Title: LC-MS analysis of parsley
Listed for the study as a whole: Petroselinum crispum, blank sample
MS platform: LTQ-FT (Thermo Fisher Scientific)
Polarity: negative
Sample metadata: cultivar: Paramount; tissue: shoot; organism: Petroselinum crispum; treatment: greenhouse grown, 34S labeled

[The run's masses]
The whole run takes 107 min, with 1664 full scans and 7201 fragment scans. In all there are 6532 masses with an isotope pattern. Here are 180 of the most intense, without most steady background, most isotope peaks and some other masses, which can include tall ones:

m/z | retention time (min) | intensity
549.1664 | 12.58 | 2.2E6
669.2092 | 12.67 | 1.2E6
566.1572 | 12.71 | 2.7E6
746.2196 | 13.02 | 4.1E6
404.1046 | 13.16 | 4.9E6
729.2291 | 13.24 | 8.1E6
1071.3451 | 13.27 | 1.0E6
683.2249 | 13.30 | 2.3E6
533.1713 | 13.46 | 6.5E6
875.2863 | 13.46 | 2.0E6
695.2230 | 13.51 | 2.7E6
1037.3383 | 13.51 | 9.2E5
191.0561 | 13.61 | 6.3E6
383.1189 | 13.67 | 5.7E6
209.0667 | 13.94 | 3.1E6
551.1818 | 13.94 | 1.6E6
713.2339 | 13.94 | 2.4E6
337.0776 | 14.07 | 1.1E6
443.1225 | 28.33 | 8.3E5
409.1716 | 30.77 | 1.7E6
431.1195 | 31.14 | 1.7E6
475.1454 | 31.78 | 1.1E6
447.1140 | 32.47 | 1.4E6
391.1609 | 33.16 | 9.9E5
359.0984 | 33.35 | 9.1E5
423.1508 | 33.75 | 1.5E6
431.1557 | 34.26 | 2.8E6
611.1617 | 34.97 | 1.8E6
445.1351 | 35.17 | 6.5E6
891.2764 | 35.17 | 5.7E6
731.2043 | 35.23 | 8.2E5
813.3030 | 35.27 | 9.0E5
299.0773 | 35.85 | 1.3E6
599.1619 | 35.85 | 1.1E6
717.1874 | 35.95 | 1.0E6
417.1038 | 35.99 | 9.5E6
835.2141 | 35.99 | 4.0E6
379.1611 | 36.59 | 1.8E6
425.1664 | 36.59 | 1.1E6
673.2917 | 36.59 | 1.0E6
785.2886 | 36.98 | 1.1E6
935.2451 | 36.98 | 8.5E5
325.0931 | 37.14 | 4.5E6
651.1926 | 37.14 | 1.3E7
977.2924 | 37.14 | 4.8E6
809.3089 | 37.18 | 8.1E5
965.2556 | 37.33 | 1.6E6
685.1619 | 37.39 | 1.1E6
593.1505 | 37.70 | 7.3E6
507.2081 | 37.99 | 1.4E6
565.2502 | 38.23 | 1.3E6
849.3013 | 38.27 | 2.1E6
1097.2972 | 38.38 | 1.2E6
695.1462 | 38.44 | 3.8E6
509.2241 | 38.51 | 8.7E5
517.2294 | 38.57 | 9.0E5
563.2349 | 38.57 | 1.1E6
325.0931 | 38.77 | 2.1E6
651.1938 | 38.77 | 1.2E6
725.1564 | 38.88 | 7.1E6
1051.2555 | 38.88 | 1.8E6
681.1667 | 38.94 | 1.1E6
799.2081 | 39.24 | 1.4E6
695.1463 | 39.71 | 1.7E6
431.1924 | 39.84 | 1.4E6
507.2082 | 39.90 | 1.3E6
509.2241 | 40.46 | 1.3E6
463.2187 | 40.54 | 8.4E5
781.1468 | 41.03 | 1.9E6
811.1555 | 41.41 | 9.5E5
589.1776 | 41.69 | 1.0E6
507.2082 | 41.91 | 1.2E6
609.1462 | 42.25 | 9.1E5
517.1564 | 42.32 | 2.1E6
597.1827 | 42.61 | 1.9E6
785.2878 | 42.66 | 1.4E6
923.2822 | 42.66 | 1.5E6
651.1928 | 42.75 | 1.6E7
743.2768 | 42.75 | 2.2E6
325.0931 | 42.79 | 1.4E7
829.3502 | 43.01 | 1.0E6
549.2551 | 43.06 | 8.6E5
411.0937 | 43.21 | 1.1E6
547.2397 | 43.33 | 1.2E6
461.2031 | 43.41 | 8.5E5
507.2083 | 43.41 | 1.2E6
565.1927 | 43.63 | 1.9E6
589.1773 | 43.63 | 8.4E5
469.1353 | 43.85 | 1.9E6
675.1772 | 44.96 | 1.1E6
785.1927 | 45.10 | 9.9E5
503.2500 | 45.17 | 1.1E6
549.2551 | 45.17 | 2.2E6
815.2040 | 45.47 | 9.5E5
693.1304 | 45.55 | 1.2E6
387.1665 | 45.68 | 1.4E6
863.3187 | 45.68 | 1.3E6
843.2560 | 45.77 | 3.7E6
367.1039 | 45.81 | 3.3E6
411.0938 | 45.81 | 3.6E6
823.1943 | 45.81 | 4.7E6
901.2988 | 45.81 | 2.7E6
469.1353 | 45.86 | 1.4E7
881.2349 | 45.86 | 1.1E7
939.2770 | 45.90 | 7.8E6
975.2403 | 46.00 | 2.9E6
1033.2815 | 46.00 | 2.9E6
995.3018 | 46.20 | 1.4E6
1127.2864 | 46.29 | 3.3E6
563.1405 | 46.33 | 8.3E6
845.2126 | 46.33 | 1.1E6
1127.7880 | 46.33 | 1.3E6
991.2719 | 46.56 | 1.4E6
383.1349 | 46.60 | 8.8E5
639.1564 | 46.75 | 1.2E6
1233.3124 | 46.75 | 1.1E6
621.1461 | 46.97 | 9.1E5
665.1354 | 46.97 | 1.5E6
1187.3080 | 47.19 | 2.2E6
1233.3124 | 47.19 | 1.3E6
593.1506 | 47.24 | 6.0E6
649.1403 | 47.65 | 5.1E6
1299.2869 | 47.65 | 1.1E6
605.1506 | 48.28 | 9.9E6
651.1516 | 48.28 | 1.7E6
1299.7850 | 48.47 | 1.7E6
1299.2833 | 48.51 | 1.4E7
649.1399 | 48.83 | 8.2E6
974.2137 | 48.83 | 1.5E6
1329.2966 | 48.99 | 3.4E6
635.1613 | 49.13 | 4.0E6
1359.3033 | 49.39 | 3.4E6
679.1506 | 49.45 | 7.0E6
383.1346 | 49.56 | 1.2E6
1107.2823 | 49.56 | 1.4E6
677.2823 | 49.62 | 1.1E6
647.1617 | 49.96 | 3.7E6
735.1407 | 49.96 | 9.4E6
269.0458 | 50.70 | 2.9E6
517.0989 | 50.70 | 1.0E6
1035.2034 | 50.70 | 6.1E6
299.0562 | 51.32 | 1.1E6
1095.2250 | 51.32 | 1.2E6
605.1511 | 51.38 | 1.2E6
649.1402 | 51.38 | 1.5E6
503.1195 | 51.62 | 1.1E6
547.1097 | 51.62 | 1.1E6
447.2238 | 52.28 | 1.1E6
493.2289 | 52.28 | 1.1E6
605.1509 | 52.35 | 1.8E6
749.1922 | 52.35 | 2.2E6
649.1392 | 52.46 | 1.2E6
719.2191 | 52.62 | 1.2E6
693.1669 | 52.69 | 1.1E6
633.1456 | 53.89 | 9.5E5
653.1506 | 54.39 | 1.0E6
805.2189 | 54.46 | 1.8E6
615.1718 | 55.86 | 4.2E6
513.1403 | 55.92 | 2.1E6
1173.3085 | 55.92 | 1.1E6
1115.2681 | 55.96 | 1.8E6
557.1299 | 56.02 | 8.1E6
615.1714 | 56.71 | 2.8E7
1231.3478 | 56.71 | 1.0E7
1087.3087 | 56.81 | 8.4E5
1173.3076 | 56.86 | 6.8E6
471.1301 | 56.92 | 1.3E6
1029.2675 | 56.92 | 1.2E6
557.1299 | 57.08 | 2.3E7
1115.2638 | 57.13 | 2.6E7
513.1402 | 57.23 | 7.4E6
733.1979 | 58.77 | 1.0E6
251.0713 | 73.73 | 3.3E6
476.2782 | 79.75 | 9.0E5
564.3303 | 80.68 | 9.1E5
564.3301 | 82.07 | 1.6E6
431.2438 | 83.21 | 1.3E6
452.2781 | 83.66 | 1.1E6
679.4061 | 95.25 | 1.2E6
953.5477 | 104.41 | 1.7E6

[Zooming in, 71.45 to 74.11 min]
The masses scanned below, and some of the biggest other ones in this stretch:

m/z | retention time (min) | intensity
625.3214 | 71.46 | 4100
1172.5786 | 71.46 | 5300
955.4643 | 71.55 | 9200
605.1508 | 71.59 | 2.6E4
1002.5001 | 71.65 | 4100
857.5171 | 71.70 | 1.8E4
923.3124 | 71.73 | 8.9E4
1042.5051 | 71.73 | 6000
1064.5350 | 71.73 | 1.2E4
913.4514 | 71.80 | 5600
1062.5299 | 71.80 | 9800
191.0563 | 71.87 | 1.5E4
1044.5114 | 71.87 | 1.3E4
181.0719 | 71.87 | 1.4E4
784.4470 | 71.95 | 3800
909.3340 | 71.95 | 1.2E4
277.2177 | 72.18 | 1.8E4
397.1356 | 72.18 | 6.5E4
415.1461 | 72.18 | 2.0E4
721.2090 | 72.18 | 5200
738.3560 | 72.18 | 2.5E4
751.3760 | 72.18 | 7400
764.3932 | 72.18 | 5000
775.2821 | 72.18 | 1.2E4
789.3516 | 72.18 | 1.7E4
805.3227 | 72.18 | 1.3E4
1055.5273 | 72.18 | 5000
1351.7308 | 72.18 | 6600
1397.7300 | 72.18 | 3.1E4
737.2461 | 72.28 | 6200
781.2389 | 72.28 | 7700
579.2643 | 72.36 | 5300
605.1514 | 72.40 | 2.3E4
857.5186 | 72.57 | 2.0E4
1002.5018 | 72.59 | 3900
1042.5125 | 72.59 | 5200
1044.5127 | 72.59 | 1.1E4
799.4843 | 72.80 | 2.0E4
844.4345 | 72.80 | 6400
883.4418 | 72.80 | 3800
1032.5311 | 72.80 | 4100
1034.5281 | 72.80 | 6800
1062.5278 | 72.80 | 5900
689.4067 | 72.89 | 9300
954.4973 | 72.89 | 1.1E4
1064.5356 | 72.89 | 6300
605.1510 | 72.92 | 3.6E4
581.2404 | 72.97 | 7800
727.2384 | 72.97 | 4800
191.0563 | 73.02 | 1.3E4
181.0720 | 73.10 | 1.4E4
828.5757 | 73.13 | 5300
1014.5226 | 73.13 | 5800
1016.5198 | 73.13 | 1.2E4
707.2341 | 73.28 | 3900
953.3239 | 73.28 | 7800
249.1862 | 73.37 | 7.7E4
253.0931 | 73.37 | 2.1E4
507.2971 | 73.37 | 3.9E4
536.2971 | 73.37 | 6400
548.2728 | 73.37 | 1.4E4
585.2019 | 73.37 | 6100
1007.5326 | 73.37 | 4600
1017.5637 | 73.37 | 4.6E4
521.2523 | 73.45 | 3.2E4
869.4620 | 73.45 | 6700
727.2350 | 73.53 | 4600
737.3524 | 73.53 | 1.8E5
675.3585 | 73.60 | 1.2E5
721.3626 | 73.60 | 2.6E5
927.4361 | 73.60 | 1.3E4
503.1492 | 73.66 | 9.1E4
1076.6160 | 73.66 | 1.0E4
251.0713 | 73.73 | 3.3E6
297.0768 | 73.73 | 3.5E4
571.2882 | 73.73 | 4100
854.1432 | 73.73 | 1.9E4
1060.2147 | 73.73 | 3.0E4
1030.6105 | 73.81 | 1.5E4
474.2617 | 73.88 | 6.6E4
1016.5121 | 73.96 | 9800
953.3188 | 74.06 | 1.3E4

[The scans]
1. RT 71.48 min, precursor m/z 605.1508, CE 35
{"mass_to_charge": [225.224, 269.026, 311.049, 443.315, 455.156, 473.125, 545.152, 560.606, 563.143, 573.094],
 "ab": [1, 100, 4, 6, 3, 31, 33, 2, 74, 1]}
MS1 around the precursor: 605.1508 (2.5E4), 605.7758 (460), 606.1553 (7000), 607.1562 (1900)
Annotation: Ion formula probably C28H29O15-. A better scan would help confirm this.
Fragment ions:
473.125 C27H21O8-

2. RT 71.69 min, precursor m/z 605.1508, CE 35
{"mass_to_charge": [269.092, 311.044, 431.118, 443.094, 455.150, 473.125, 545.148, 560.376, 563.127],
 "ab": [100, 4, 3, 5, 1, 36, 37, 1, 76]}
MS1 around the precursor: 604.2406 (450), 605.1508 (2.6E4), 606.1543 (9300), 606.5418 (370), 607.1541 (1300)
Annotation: Ion formula probably C28H29O15-. A better scan would help confirm this. Some main peaks are unassigned, so the spectrum may be mixed.

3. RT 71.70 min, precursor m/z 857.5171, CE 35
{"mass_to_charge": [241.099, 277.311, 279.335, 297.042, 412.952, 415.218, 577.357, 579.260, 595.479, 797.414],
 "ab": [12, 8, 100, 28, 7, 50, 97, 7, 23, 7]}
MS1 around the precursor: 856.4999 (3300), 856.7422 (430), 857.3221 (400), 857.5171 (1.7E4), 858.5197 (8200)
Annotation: Ion formula probably C45H78O13P-.

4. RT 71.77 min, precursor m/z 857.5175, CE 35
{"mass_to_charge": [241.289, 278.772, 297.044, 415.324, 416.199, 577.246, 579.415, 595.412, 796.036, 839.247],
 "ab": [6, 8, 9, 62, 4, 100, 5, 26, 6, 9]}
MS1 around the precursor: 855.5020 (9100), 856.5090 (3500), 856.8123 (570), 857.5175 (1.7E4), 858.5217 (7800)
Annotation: Ion formula probably C45H78O13P-.

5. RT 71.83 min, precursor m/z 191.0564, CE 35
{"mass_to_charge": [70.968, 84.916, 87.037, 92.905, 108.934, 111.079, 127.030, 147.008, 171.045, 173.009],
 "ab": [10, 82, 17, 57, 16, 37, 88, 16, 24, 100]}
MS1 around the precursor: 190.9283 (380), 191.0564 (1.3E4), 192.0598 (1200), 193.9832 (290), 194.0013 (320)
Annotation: Ion formula probably C7H11O6-. A better scan would help confirm this. Some main peaks are unassigned, so the spectrum may be mixed.

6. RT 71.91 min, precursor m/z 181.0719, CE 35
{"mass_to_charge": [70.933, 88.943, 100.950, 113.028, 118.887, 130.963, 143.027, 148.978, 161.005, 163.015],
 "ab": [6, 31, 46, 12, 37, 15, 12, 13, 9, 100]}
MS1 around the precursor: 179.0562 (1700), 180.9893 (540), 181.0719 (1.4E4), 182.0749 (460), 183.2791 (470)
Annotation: Ion formula probably C6H13O6-. Some main peaks are unassigned, so the spectrum may be mixed.

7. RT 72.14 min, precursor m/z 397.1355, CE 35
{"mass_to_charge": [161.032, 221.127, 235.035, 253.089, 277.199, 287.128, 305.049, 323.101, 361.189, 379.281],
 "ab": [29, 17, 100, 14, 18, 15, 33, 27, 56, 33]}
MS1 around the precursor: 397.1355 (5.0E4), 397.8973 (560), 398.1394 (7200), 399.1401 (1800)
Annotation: Ion formula probably C15H25O12-. A better scan would help confirm this. Some main peaks are unassigned, so the spectrum may be mixed.

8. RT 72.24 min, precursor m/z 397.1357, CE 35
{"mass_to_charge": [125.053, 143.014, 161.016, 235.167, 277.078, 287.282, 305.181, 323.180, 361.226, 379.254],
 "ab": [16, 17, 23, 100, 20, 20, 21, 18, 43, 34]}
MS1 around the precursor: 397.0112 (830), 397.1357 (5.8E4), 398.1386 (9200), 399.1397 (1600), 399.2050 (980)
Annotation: Ion formula probably C15H25O12-. A better scan would help confirm this. Some main peaks are unassigned, so the spectrum may be mixed.

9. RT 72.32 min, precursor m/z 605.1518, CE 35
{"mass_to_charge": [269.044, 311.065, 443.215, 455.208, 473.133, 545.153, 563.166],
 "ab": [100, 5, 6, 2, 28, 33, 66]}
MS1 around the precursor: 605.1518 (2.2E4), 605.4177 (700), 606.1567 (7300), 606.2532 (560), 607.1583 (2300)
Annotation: Ion formula probably C28H29O15-. A better scan would help confirm this.

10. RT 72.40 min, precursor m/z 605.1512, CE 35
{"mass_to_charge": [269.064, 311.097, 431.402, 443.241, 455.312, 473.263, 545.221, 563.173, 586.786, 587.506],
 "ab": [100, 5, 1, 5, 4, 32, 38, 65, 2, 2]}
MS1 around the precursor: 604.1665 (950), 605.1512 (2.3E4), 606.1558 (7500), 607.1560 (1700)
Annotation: Ion formula probably C28H29O15-. Some main peaks are unassigned, so the spectrum may be mixed.

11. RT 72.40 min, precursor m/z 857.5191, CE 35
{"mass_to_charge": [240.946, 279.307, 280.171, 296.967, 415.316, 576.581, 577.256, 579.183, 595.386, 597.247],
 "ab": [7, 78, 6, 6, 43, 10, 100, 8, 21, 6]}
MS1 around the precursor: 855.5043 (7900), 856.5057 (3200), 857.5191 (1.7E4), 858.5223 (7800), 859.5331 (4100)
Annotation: Ion formula probably C45H78O13P-.

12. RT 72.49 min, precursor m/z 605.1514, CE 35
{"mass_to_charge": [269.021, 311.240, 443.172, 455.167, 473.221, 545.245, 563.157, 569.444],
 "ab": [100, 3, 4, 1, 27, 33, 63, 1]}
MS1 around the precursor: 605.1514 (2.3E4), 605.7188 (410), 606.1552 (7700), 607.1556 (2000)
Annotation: Ion formula probably C28H29O15-. A better scan would help confirm this. Some main peaks are unassigned, so the spectrum may be mixed.

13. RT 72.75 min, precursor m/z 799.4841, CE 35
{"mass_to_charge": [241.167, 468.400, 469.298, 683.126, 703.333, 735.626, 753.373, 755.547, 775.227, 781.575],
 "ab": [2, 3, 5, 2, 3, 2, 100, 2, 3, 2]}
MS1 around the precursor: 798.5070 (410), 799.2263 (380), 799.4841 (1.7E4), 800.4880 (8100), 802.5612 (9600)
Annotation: Ion formula probably C42H71O14-. A better scan would help confirm this. Some main peaks are unassigned, so the spectrum may be mixed.

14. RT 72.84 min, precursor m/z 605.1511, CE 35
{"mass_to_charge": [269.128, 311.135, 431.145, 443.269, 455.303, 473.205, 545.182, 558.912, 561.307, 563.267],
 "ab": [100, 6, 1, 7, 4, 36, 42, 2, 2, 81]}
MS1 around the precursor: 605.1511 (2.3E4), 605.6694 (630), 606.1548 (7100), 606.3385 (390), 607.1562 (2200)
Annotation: Ion formula probably C28H29O15-. A better scan would help confirm this. Some main peaks are unassigned, so the spectrum may be mixed.

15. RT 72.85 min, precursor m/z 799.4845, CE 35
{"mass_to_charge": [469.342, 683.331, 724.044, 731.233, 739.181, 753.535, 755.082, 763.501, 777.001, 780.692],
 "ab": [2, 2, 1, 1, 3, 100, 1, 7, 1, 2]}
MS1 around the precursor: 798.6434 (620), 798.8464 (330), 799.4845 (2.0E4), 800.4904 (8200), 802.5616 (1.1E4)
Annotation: Ion formula probably C42H71O14-. Some main peaks are unassigned, so the spectrum may be mixed.

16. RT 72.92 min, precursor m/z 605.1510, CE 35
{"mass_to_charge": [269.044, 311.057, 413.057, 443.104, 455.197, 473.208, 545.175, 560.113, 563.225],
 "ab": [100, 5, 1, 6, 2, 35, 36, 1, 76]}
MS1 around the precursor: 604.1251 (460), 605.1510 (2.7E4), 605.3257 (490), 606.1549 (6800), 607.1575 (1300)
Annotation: Ion formula probably C28H29O15-. A better scan would help confirm this. Some main peaks are unassigned, so the spectrum may be mixed.

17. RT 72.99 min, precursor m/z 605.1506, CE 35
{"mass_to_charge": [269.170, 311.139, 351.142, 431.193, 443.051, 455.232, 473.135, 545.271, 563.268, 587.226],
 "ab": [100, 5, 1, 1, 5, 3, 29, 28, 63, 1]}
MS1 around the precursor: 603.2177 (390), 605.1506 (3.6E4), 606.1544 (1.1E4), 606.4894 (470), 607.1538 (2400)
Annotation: Ion formula probably C28H29O15-. A better scan would help confirm this. Some main peaks are unassigned, so the spectrum may be mixed.

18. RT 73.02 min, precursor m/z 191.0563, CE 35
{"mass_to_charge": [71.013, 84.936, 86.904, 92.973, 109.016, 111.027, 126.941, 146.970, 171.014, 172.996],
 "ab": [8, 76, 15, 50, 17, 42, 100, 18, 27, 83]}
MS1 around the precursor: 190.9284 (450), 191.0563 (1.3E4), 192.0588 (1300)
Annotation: Ion formula probably C7H11O6-. A better scan would help confirm this. Some main peaks are unassigned, so the spectrum may be mixed.

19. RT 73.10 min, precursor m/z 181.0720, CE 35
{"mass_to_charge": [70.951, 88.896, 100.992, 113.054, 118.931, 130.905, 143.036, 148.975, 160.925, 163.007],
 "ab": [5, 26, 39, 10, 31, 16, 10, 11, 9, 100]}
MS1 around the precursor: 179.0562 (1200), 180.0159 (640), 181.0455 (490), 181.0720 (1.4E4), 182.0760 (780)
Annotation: Ion formula probably C6H13O6-. Some main peaks are unassigned, so the spectrum may be mixed.

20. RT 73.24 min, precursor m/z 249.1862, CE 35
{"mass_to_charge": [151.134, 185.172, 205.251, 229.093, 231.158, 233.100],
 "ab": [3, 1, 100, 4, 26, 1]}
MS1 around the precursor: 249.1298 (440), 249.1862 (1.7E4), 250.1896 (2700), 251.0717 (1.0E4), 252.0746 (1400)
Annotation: Ion formula probably C16H25O2-. A better scan would help confirm this. Some main peaks are unassigned, so the spectrum may be mixed.

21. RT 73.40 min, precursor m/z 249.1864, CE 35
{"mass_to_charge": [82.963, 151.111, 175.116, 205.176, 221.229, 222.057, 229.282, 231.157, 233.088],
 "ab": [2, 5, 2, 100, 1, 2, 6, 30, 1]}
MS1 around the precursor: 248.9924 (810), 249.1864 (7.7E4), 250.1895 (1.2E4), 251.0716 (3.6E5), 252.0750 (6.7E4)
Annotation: Ion formula probably C16H25O2-. A better scan would help confirm this. Some main peaks are unassigned, so the spectrum may be mixed.

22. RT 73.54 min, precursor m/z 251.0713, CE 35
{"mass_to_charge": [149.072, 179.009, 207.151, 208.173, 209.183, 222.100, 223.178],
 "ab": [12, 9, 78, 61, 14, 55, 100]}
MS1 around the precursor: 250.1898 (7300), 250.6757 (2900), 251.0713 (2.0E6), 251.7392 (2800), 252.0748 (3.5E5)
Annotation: Ion formula probably C16H11O3-. This ion alone may not settle the call.

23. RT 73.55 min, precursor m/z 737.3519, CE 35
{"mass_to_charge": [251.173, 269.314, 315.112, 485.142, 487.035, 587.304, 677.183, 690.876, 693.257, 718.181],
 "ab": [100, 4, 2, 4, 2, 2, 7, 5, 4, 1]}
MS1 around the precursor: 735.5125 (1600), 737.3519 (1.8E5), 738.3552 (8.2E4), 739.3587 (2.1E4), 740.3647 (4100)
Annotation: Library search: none. No confident formula.

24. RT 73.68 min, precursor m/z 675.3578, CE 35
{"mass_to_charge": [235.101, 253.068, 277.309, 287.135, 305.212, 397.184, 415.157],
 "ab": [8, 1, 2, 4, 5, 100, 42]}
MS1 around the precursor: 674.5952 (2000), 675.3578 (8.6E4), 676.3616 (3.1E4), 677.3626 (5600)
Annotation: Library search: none. Tentative formulas, best first: C37H55O9S- 0.57. If right, neutral C37H56O9S, [M-H]-. Under C37H55O9S-: assigned product ions: 415.157 C23H27O5S-, 397.184 C24H29O3S-, 305.212 C19H29O3-, 235.101 C10H19O4S-.

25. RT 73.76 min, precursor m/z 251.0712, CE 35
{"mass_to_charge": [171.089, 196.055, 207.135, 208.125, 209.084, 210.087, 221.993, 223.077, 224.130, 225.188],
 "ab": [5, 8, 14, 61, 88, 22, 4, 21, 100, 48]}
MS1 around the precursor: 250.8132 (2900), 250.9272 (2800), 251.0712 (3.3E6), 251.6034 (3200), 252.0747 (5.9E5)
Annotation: Ion formula probably C16H11O3-. Some main peaks are unassigned, so the spectrum may be mixed.

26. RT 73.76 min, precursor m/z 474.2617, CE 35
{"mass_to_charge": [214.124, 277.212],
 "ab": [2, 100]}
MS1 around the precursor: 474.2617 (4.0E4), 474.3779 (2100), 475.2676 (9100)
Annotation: Ion formula probably C23H41NO7P-. A better scan would help confirm this.

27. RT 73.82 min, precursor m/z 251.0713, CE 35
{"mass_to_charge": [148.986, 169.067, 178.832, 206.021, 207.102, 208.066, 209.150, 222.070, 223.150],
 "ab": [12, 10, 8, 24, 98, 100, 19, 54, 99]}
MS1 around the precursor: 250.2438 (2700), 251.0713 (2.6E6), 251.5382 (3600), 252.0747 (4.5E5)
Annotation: Ion formula probably C16H11O3-. A better scan would help confirm this.

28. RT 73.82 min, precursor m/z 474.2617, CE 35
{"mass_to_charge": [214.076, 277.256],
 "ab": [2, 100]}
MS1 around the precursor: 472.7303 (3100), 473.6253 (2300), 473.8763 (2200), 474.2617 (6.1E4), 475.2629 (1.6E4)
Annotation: Ion formula probably C23H41NO7P-. A better scan would help confirm this.

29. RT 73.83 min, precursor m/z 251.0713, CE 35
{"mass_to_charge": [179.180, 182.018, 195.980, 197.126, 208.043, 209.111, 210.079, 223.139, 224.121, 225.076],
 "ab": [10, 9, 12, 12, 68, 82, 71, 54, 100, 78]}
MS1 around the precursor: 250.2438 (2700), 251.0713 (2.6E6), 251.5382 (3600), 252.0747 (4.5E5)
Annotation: Ion formula probably C16H11O3-. A better scan would help confirm this. Some main peaks are unassigned, so the spectrum may be mixed.

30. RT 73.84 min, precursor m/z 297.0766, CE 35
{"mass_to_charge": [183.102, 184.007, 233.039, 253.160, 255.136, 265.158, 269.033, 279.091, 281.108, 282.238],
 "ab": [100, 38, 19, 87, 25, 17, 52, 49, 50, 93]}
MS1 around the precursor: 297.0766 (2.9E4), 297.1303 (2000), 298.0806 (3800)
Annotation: This mass peaks at the same time as that of scan 22, and together they fit one molecule, C16H12O3, as [M-H]- there and [M+HCOO]- here. That would make the ion C17H13O5-.

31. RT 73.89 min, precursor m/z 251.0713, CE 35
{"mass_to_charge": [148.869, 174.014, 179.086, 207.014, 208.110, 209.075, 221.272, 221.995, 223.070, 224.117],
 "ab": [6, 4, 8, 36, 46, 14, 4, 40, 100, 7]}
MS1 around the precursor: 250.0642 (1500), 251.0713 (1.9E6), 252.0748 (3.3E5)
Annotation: Ion formula probably C16H11O3-.

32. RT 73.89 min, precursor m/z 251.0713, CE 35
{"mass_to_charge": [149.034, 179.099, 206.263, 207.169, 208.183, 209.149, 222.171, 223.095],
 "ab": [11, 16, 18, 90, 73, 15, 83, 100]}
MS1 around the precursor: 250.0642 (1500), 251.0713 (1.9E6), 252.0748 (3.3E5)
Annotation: Ion formula probably C16H11O3-.

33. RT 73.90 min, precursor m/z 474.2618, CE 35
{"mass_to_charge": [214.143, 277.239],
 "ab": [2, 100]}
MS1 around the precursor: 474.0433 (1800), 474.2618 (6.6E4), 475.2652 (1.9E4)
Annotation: A weak lead: LPE 18:3, C23H42NO7P, [M-H]-. A better scan would help confirm this.
Fragment ions:
277.239 C15H33O4-

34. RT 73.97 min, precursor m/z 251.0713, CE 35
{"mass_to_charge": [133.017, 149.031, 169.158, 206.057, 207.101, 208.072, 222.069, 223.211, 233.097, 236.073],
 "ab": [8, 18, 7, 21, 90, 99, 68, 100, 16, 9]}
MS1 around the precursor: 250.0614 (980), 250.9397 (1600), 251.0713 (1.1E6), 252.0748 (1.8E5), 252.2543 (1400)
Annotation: Ion formula probably C16H11O3-. A better scan would help confirm this.

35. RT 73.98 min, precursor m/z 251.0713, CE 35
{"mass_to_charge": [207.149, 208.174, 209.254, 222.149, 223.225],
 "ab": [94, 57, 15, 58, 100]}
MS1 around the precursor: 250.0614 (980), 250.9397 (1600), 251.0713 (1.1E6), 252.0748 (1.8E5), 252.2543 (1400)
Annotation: Ion formula probably C16H11O3-. A better scan would help confirm this.

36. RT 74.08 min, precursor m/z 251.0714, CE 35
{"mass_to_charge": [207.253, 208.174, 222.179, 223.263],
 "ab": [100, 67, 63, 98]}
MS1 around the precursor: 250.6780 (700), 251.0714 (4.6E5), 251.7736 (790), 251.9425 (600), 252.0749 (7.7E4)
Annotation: Ion formula probably C16H11O3-. A better scan would help confirm this.

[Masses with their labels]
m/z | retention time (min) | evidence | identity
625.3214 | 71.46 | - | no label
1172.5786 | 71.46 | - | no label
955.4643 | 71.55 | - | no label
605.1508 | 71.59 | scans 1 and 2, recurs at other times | tentatively C28H29O15- (perhaps background, or a peak's tail)
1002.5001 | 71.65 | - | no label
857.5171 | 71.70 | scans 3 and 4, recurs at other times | tentatively C45H78O13P- (perhaps background, or a peak's tail)
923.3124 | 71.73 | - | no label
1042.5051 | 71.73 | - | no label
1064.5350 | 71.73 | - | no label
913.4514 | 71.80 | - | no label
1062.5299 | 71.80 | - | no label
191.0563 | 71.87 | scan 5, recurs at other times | tentatively C7H11O6- (the spectrum may be mixed) (perhaps background, or a peak's tail)
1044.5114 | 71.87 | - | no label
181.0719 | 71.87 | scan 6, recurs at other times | tentatively C6H13O6- (the spectrum may be mixed) (perhaps background, or a peak's tail)
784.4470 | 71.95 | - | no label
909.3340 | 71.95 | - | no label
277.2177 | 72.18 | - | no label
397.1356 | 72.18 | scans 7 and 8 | tentatively C15H25O12- (the spectrum may be mixed)
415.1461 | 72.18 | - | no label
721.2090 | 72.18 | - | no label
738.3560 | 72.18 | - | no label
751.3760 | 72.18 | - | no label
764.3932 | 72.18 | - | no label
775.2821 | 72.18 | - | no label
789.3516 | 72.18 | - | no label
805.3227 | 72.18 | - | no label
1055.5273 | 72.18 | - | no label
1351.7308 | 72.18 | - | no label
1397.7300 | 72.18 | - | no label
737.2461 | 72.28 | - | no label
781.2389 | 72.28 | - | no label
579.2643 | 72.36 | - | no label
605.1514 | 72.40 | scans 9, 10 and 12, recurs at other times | tentatively C28H29O15- (perhaps background, or a peak's tail)
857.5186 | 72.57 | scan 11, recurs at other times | tentatively C45H78O13P- (perhaps background, or a peak's tail)
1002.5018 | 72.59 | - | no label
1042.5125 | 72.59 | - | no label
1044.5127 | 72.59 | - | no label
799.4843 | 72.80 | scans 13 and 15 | tentatively C42H71O14- (the spectrum may be mixed)
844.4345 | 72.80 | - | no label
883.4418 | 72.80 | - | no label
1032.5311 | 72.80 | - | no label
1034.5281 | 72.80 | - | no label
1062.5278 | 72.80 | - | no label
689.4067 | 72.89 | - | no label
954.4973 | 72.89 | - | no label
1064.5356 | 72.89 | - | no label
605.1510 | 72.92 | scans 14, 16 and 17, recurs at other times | tentatively C28H29O15- (the spectrum may be mixed) (perhaps background, or a peak's tail)
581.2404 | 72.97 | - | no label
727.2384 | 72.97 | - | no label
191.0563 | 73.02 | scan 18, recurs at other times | tentatively C7H11O6- (the spectrum may be mixed) (perhaps background, or a peak's tail)
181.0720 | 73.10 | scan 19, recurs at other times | tentatively C6H13O6- (the spectrum may be mixed) (perhaps background, or a peak's tail)
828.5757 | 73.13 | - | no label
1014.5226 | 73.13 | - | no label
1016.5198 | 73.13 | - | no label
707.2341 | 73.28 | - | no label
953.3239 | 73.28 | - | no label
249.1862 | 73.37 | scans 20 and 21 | tentatively C16H25O2- (the spectrum may be mixed)
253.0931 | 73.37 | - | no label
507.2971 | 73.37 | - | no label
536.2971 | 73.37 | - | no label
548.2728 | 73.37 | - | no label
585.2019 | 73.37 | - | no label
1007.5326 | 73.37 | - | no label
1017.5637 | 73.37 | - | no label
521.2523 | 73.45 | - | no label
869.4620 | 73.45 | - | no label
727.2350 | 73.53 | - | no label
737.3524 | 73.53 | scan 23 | no label
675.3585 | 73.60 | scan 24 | no label
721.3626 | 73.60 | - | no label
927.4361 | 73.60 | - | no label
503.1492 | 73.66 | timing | probably [2M-H]- of the molecule that gives 251.0713 (tentatively C16H12O3)
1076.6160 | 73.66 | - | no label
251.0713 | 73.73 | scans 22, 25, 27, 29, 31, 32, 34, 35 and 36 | tentatively C16H11O3-, which with 297.0768 and 503.1492 fits [M-H]- of C16H12O3
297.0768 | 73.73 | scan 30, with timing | probably [M+HCOO]- of the molecule that gives 251.0713 (tentatively C16H12O3)
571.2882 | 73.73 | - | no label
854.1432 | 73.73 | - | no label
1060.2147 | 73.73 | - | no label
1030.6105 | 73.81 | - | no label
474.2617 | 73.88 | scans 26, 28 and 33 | tentatively LPE 18:3, C23H42NO7P [M-H]-
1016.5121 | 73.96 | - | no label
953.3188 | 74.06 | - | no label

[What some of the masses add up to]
- At 73.73 min, 3 masses probably come from one molecule, C16H12O3: 251.0713 [M-H]-, 297.0768 [M+HCOO]- and 503.1492 [2M-H]-.